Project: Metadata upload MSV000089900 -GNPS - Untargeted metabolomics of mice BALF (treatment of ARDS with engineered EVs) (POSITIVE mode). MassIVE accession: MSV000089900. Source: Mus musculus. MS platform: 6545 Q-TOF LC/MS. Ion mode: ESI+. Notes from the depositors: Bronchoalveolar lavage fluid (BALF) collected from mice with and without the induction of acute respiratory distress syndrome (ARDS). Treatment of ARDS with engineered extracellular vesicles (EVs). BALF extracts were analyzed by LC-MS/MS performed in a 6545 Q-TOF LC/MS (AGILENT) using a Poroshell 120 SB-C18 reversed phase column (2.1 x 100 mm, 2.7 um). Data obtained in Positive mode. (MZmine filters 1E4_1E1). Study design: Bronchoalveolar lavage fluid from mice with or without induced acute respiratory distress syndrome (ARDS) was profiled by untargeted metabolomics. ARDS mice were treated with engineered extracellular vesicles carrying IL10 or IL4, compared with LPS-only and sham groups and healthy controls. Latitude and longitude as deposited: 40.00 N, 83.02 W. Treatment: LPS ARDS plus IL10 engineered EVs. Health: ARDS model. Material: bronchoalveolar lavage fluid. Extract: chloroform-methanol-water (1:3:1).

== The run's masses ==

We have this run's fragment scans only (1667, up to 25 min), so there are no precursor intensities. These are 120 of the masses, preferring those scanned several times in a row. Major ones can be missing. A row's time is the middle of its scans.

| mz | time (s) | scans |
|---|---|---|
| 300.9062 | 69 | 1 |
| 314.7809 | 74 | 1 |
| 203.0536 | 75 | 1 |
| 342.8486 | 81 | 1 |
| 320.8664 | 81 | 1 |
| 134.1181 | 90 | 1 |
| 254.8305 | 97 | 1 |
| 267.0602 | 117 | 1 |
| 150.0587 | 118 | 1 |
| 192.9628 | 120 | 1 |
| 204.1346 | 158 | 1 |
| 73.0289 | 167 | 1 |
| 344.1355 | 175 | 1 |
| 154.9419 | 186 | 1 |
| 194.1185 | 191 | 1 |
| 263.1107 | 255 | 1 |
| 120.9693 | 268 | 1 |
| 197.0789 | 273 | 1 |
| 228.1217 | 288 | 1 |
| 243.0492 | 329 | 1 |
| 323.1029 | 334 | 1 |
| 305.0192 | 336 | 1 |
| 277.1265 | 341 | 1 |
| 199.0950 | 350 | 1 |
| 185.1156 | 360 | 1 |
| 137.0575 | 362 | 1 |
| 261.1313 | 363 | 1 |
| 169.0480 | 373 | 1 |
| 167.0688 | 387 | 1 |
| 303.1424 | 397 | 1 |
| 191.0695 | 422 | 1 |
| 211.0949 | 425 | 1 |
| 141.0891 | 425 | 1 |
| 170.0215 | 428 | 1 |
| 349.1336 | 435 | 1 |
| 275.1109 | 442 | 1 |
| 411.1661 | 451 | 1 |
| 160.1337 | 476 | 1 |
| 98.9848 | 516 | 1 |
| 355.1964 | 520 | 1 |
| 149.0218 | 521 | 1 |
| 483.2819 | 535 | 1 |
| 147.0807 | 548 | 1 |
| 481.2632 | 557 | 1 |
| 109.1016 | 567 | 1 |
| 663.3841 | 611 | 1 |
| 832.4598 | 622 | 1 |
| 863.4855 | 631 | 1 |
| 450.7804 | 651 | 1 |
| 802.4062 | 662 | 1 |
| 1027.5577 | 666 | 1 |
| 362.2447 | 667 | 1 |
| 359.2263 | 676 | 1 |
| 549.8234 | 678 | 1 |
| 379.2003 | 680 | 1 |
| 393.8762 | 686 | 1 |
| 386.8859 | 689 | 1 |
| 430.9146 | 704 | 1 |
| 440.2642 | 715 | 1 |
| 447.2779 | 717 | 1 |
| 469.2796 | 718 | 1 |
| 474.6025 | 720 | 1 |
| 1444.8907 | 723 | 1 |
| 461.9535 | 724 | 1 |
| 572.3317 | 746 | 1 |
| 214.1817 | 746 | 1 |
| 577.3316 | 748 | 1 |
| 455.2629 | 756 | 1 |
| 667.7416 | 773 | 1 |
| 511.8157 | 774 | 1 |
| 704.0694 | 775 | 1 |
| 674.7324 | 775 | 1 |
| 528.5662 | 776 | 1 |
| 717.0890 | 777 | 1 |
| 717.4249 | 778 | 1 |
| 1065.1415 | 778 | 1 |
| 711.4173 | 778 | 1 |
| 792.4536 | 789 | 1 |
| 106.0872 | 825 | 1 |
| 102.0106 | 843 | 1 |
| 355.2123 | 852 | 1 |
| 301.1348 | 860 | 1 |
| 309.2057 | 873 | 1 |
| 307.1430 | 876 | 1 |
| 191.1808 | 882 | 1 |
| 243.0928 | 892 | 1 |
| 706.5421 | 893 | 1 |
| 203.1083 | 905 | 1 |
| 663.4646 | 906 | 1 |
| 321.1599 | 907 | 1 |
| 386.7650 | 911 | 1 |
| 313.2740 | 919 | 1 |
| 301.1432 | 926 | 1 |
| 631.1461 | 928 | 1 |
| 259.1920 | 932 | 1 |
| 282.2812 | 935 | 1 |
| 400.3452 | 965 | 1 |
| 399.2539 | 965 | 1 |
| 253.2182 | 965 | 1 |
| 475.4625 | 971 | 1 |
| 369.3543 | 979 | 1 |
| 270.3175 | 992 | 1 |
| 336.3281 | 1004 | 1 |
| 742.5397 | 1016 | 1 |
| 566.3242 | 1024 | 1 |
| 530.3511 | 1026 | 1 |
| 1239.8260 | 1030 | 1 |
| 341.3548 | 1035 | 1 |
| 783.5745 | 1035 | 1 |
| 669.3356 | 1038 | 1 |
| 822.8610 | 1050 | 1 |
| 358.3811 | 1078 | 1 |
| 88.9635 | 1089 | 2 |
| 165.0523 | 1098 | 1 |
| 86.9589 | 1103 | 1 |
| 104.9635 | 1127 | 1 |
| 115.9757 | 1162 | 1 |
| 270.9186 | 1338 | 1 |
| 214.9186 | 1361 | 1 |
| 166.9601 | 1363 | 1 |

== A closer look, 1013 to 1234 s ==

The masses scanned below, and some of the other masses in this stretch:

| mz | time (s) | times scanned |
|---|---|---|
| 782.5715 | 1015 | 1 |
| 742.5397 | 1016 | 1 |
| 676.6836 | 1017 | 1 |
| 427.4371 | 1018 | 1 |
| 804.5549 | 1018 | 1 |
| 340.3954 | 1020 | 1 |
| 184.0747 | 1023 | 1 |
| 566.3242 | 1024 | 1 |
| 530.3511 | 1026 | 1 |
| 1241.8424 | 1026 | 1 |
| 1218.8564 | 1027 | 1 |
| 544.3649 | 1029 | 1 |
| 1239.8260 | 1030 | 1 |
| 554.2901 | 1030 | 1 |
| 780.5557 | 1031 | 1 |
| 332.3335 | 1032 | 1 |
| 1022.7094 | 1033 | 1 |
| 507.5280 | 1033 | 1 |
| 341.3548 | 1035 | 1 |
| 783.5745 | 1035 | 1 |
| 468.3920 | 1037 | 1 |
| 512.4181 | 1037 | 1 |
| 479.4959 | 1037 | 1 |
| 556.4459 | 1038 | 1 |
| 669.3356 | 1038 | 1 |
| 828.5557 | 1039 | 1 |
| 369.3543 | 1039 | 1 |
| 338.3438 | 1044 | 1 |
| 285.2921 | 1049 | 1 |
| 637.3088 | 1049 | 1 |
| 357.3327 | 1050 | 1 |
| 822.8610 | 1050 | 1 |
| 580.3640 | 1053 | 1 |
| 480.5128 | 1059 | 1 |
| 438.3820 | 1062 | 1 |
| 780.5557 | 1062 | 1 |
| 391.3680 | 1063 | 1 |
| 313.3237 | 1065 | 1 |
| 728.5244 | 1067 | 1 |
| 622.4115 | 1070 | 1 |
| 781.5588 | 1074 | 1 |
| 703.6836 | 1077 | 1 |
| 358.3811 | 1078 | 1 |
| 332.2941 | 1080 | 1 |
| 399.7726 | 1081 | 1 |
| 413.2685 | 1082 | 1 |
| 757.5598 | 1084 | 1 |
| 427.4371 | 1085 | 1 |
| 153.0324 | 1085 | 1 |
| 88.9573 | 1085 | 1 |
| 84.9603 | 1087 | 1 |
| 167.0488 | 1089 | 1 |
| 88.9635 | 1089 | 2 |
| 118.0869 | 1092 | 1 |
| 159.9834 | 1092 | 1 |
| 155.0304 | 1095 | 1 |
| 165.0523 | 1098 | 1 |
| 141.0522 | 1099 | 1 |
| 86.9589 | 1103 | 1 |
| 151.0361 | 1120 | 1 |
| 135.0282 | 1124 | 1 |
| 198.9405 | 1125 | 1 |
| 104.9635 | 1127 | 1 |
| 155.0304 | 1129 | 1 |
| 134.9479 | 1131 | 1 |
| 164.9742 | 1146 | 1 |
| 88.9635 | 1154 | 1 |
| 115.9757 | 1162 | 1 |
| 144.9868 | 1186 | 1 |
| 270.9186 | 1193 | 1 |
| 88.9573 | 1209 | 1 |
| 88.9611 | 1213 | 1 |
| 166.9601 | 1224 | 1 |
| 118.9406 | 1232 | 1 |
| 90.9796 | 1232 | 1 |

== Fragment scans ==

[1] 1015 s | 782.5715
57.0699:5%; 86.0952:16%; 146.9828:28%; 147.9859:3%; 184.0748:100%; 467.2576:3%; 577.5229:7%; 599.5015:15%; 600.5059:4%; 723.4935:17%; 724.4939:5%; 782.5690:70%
Tentative composition C42H82NNaO8P+. (p = 0.64).
Assigned peaks: 57.0699 C4H9+ | 146.9828 C2H5NaO4P+ | 723.4935 C39H73NaO8P+ (loss of C3H9N) | 782.5690 precursor

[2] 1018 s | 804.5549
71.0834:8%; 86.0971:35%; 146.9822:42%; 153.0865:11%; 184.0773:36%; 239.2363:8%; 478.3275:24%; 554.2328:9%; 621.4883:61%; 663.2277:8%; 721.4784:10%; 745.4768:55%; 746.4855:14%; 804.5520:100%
Likely the lipid PC 36:4 (C44H80NO8P, [M+Na]+). (p = 0.83).
Assigned peaks: 86.0971 C5H12N+ | 146.9822 C2H5NaO4P+ | 184.0773 C12H10NO+ | 239.2363 C16H31O+ | 745.4768 C41H71NaO8P+ (loss of C3H9N) | 804.5520 precursor

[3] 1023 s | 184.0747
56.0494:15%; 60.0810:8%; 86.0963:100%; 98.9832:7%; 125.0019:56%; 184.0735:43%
Likely Phosphocholine, C[N+](C)(C)CCOP(=O)([O-])O (C5H15NO4P, [M]+). (p = 0.75).
Assigned peaks: 56.0494 C3H6N+ | 60.0810 C3H10N+ protonated trimethylamine | 86.0963 C5H12N+ (loss of H3PO4) | 98.9832 H4O4P+ (loss of C5H11N) | 184.0735 precursor
Structure candidates for C5H14NO4P [M]+, most likely first: Phosphocholine, C[N+](C)(C)CCOP(=O)([O-])O: 75% | something else: 25%

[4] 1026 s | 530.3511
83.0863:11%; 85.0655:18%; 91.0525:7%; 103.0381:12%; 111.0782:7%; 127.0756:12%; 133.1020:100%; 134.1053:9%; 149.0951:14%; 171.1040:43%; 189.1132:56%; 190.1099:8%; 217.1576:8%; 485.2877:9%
The ion is C31H48NO6+. (p = 0.92).
Assigned peaks: 83.0863 C6H11+ | 85.0655 C5H9O+ | 103.0381 C4H7O3+ | 127.0756 C7H11O2+ | 133.1020 C10H13+ | 189.1132 C9H17O4+ | 190.1099 C8H16NO4+ | 485.2877 C29H41O6+ (loss of C2H7N)

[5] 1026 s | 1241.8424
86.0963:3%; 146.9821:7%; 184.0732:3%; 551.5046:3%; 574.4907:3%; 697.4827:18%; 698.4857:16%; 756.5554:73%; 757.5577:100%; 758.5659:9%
Tentative composition C62H111N11NaO13+. What was isolated is the M+1 isotope of that ion. (p = 0.67)

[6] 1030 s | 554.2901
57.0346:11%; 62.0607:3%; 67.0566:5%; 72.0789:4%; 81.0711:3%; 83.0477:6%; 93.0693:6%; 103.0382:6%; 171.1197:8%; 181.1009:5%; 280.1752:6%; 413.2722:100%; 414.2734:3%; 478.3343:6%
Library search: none. Formula: undetermined. Losses from the precursor: C2H8NO4P to 413.2722.

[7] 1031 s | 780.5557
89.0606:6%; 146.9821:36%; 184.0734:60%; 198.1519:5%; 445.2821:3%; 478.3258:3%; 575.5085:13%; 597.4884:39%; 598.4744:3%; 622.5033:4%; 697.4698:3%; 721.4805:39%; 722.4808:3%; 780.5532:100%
The ion is C42H80NNaO8P+. (p = 0.99). Likely class: Glycerophospholipids.
Assigned peaks: 146.9821 C2H5NaO4P+ | 478.3258 C22H50NNaO6P+ | 721.4805 C39H71NaO8P+ (loss of C3H9N) | 722.4808 C38H70NNaO8P+ (loss of C4H10) | 780.5532 precursor

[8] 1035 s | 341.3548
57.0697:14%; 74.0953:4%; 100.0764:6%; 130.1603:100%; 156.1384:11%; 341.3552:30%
Likely formula C21H44N2O ([M+H]+, ion C21H45N2O+). (p = 0.99).
Assigned peaks: 57.0697 C4H9+ | 100.0764 C5H10NO+ | 130.1603 C8H20N+ | 156.1384 C9H18NO+ | 341.3552 precursor
Structure candidates for C21H44N2O [M+H]+, most likely first: 1,1-dibutyl-3-dodecylurea, CCCCCCCCCCCCNC(=O)N(CCCC)CCCC: 48% | something else: 52%

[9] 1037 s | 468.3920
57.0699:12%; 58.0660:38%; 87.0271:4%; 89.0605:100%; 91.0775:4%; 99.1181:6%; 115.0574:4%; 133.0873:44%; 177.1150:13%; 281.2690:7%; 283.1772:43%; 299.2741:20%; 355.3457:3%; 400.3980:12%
The ion is C24H54NO7+. (p = 0.95). Likely class: Organooxygen compounds.
Assigned peaks: 57.0699 C4H9+ | 99.1181 C7H15+ | 283.1772 C12H27O7+

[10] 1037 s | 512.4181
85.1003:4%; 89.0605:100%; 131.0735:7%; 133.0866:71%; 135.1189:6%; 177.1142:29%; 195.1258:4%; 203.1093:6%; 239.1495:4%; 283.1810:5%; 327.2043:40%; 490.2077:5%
Likely formula C26H54O8 ([M+NH4]+, ion C26H58NO8+). (p = 0.94). Likely class: Organooxygen compounds.
Assigned peaks: 85.1003 C6H13+ | 89.0605 C4H9O2+ | 133.0866 C6H13O3+ | 135.1189 C10H15+ | 177.1142 C8H17O4+ | 203.1093 C13H15O2+ | 327.2043 C14H31O8+

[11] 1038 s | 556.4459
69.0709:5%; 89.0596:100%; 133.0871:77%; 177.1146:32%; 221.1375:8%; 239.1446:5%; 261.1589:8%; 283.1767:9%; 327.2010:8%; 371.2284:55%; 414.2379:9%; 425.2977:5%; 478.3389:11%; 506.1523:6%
The ion is C28H62NO9+. (p = 1.00).
Assigned peaks: 69.0709 C5H9+ | 89.0596 C4H9O2+ | 133.0871 C6H13O3+ | 221.1375 C10H21O5+ | 239.1446 C17H19O+ | 283.1767 C12H27O7+ | 327.2010 C14H31O8+ | 371.2284 C16H35O9+

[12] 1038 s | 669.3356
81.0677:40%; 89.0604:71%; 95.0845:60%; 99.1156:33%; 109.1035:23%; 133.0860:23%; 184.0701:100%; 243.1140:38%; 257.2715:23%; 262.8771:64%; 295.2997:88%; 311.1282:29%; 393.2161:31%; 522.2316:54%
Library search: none. Formula: undetermined.

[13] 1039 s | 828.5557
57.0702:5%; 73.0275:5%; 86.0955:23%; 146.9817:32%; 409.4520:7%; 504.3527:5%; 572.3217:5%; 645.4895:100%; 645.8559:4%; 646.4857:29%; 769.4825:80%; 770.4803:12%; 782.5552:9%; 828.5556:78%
Likely formula C46H80NO8P ([M+Na]+, ion C46H80NNaO8P+). (p = 0.85).
Assigned peaks: 57.0702 C4H9+ | 73.0275 C3H5O2+ | 86.0955 C5H12N+ | 146.9817 C2H5NaO4P+ | 769.4825 C43H71NaO8P+ (loss of C3H9N) | 770.4803 C42H70NNaO8P+ (loss of C4H10) | 828.5556 precursor

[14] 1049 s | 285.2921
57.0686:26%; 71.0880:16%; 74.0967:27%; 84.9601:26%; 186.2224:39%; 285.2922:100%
Tentative composition C17H37N2O+. This scan alone may not settle the call.

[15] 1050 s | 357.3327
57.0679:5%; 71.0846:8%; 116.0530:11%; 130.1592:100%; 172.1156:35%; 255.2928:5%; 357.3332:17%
Likely formula C21H44N2S ([M+H]+, ion C21H45N2S+). (p = 0.95).
Assigned peaks: 71.0846 C5H11+ | 116.0530 C5H10NS+ | 130.1592 C8H20N+ | 172.1156 C9H18NS+ | 357.3332 precursor
Structure candidates for C21H44N2S [M+H]+, most likely first: CCCCCCCCCCCCNC(=S)N(CCCC)CCCC (in silico): 22% | something else: 78%

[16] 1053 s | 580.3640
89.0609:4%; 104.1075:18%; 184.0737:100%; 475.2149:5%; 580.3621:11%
Tentative composition C28H55NO9P+. (p = 0.56).
Assigned peaks: 104.1075 C5H14NO+ | 184.0737 C5H15NO4P+ | 580.3621 precursor

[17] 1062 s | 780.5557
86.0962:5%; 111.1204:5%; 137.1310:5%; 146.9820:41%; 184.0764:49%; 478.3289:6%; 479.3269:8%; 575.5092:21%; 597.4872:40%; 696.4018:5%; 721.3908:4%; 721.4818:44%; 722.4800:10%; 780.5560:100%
The ion is C42H80NNaO8P+. (p = 0.99).
Assigned peaks: 86.0962 C5H12N+ | 146.9820 C2H5NaO4P+ | 184.0764 C12H10NO+ | 721.4818 C39H71NaO8P+ (loss of C3H9N) | 722.4800 C38H70NNaO8P+ (loss of C4H10) | 780.5560 precursor

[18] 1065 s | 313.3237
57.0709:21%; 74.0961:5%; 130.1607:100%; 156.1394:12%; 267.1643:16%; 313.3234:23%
Likely formula C19H40N2O ([M+H]+, ion C19H41N2O+). (p = 0.98).
Assigned peaks: 57.0709 C4H9+ | 74.0961 C4H12N+ | 130.1607 C8H20N+ | 156.1394 C9H18NO+ | 313.3234 precursor
Structure candidates for C19H40N2O [M+H]+, most likely first: 1,1-dibutyl-3-decylurea, CCCCCCCCCCNC(=O)N(CCCC)CCCC: 28% | something else: 72%

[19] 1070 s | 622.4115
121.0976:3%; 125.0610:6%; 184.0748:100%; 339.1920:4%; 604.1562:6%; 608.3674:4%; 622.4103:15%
Likely the lipid PC 23:1;O (C31H60NO9P, [M+H]+). (p = 0.71).
Assigned peaks: 125.0610 C7H9O2+ | 622.4103 precursor

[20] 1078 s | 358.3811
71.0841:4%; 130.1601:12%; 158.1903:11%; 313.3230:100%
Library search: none. Formula candidates: C21H48N3O+ 0.28. Losses from the precursor: C2H7N to 313.3230.

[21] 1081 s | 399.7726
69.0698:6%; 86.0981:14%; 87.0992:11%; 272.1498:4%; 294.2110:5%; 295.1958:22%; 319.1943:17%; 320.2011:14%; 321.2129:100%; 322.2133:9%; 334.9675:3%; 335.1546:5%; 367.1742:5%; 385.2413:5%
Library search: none. Formula: undetermined.

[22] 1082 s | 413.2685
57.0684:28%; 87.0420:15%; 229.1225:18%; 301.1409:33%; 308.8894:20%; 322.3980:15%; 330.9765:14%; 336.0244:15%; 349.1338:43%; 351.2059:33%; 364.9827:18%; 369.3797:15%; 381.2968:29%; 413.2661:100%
Tentative composition C24H38NaO4+.

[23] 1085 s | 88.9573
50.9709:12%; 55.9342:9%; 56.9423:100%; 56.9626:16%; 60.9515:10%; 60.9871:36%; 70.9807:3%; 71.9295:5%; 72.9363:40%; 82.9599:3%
Reads as inorganic or metal-containing ion. (p = 0.80)

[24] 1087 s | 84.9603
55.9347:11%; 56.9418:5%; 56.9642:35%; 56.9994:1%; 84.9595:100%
Reads as inorganic or metal-containing ion. (p = 0.80)

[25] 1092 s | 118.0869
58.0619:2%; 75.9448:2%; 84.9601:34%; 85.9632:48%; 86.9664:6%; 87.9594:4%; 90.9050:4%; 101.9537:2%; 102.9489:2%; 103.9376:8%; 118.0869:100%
Reads as inorganic or metal-containing ion. (p = 0.80)

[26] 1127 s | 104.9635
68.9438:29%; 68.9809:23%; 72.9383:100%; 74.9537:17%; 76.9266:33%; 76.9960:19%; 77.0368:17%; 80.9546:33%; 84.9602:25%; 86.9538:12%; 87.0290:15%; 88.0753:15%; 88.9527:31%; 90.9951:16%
Reads as inorganic or metal-containing ion. This scan alone may not settle the call. (p = 0.76)

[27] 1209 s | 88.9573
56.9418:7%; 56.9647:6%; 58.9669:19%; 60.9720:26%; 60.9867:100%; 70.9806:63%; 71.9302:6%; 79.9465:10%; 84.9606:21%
Reads as inorganic or metal-containing ion. (p = 0.80)

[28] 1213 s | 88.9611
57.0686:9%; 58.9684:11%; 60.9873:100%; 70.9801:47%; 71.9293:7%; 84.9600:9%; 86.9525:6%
Reads as inorganic or metal-containing ion. (p = 0.80)

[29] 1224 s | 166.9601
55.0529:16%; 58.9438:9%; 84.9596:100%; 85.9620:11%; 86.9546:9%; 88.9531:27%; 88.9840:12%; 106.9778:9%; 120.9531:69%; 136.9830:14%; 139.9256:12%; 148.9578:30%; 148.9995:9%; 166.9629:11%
Reads as inorganic or metal-containing ion. (p = 0.80)

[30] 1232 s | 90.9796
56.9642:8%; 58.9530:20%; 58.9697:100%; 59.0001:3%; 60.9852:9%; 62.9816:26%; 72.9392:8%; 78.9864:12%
Reads as inorganic or metal-containing ion. (p = 0.80)

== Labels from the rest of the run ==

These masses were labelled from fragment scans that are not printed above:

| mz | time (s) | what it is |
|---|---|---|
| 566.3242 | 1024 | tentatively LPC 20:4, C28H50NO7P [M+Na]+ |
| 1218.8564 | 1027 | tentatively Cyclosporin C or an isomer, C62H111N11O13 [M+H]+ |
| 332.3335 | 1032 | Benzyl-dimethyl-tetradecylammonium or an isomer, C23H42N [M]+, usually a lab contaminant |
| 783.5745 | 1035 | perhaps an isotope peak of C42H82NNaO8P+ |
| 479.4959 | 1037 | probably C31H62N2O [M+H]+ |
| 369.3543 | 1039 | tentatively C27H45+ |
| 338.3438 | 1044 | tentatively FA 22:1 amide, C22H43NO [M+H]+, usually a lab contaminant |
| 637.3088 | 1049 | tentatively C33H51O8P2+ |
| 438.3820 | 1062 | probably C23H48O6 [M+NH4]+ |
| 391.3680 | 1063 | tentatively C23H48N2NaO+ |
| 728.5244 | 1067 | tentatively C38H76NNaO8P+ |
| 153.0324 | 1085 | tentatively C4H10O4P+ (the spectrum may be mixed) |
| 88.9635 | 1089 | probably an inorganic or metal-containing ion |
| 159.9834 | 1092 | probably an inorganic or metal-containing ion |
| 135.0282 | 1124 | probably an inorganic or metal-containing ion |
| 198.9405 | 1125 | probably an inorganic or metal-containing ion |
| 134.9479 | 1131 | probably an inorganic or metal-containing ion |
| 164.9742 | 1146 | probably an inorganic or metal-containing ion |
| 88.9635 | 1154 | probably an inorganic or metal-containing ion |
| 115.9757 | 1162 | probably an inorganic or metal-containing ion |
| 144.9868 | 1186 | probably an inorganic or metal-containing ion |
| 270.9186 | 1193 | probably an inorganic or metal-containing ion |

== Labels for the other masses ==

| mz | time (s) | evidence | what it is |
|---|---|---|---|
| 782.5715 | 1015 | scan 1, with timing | tentatively C42H82NNaO8P+, though it may just be [M+H]+ of the molecule that gives 804.5549 (likely PC 36:4) |
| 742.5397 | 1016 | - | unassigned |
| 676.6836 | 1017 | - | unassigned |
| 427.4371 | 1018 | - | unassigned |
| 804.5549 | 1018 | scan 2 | likely PC 36:4, C44H80NO8P [M+Na]+ |
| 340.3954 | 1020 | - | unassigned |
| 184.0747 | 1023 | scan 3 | likely Phosphocholine, C5H15NO4P [M]+ |
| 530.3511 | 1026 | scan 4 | C31H48NO6+ |
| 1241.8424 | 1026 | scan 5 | perhaps an isotope peak of C62H111N11NaO13+ |
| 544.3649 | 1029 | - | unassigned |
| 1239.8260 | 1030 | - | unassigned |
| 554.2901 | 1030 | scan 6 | unassigned |
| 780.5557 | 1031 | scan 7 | C42H80NNaO8P+ |
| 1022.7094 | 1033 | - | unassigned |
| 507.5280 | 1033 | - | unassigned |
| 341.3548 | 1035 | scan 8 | probably C21H44N2O [M+H]+ |
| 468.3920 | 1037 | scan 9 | C24H54NO7+ |
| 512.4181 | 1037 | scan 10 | probably C26H54O8 [M+NH4]+ |
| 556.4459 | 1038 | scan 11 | C28H62NO9+ |
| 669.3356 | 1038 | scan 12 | unassigned |
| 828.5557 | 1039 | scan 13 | probably C46H80NO8P [M+Na]+ |
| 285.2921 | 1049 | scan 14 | tentatively C17H37N2O+ |
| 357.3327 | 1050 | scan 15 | probably C21H44N2S [M+H]+ |
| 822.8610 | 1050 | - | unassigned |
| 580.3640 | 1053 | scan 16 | tentatively C28H55NO9P+ |
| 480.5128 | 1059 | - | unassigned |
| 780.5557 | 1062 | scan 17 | C42H80NNaO8P+ |
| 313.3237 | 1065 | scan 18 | probably C19H40N2O [M+H]+ |
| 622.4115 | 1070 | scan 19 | likely PC 23:1;O, C31H60NO9P [M+H]+ |
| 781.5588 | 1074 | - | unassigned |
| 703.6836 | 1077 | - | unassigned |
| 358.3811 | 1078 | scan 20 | unassigned |
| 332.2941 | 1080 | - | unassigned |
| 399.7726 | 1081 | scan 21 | unassigned |
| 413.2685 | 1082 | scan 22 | tentatively C24H38NaO4+ |
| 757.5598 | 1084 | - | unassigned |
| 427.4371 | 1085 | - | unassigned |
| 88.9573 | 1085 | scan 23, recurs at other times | probably an inorganic or metal-containing ion (perhaps background, or a peak's tail) |
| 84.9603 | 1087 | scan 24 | probably an inorganic or metal-containing ion |
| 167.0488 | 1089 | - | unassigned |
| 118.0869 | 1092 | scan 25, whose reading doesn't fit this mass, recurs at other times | unassigned (perhaps background, or a peak's tail) |
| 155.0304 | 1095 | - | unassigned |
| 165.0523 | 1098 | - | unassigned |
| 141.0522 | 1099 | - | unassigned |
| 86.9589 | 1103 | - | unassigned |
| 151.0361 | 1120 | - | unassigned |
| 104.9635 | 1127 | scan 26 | probably an inorganic or metal-containing ion |
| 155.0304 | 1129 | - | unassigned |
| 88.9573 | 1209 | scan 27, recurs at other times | probably an inorganic or metal-containing ion (perhaps background, or a peak's tail) |
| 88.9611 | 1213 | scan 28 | probably an inorganic or metal-containing ion |
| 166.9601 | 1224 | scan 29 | probably an inorganic or metal-containing ion |
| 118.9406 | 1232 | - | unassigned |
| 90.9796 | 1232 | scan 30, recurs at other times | probably an inorganic or metal-containing ion (perhaps background, or a peak's tail) |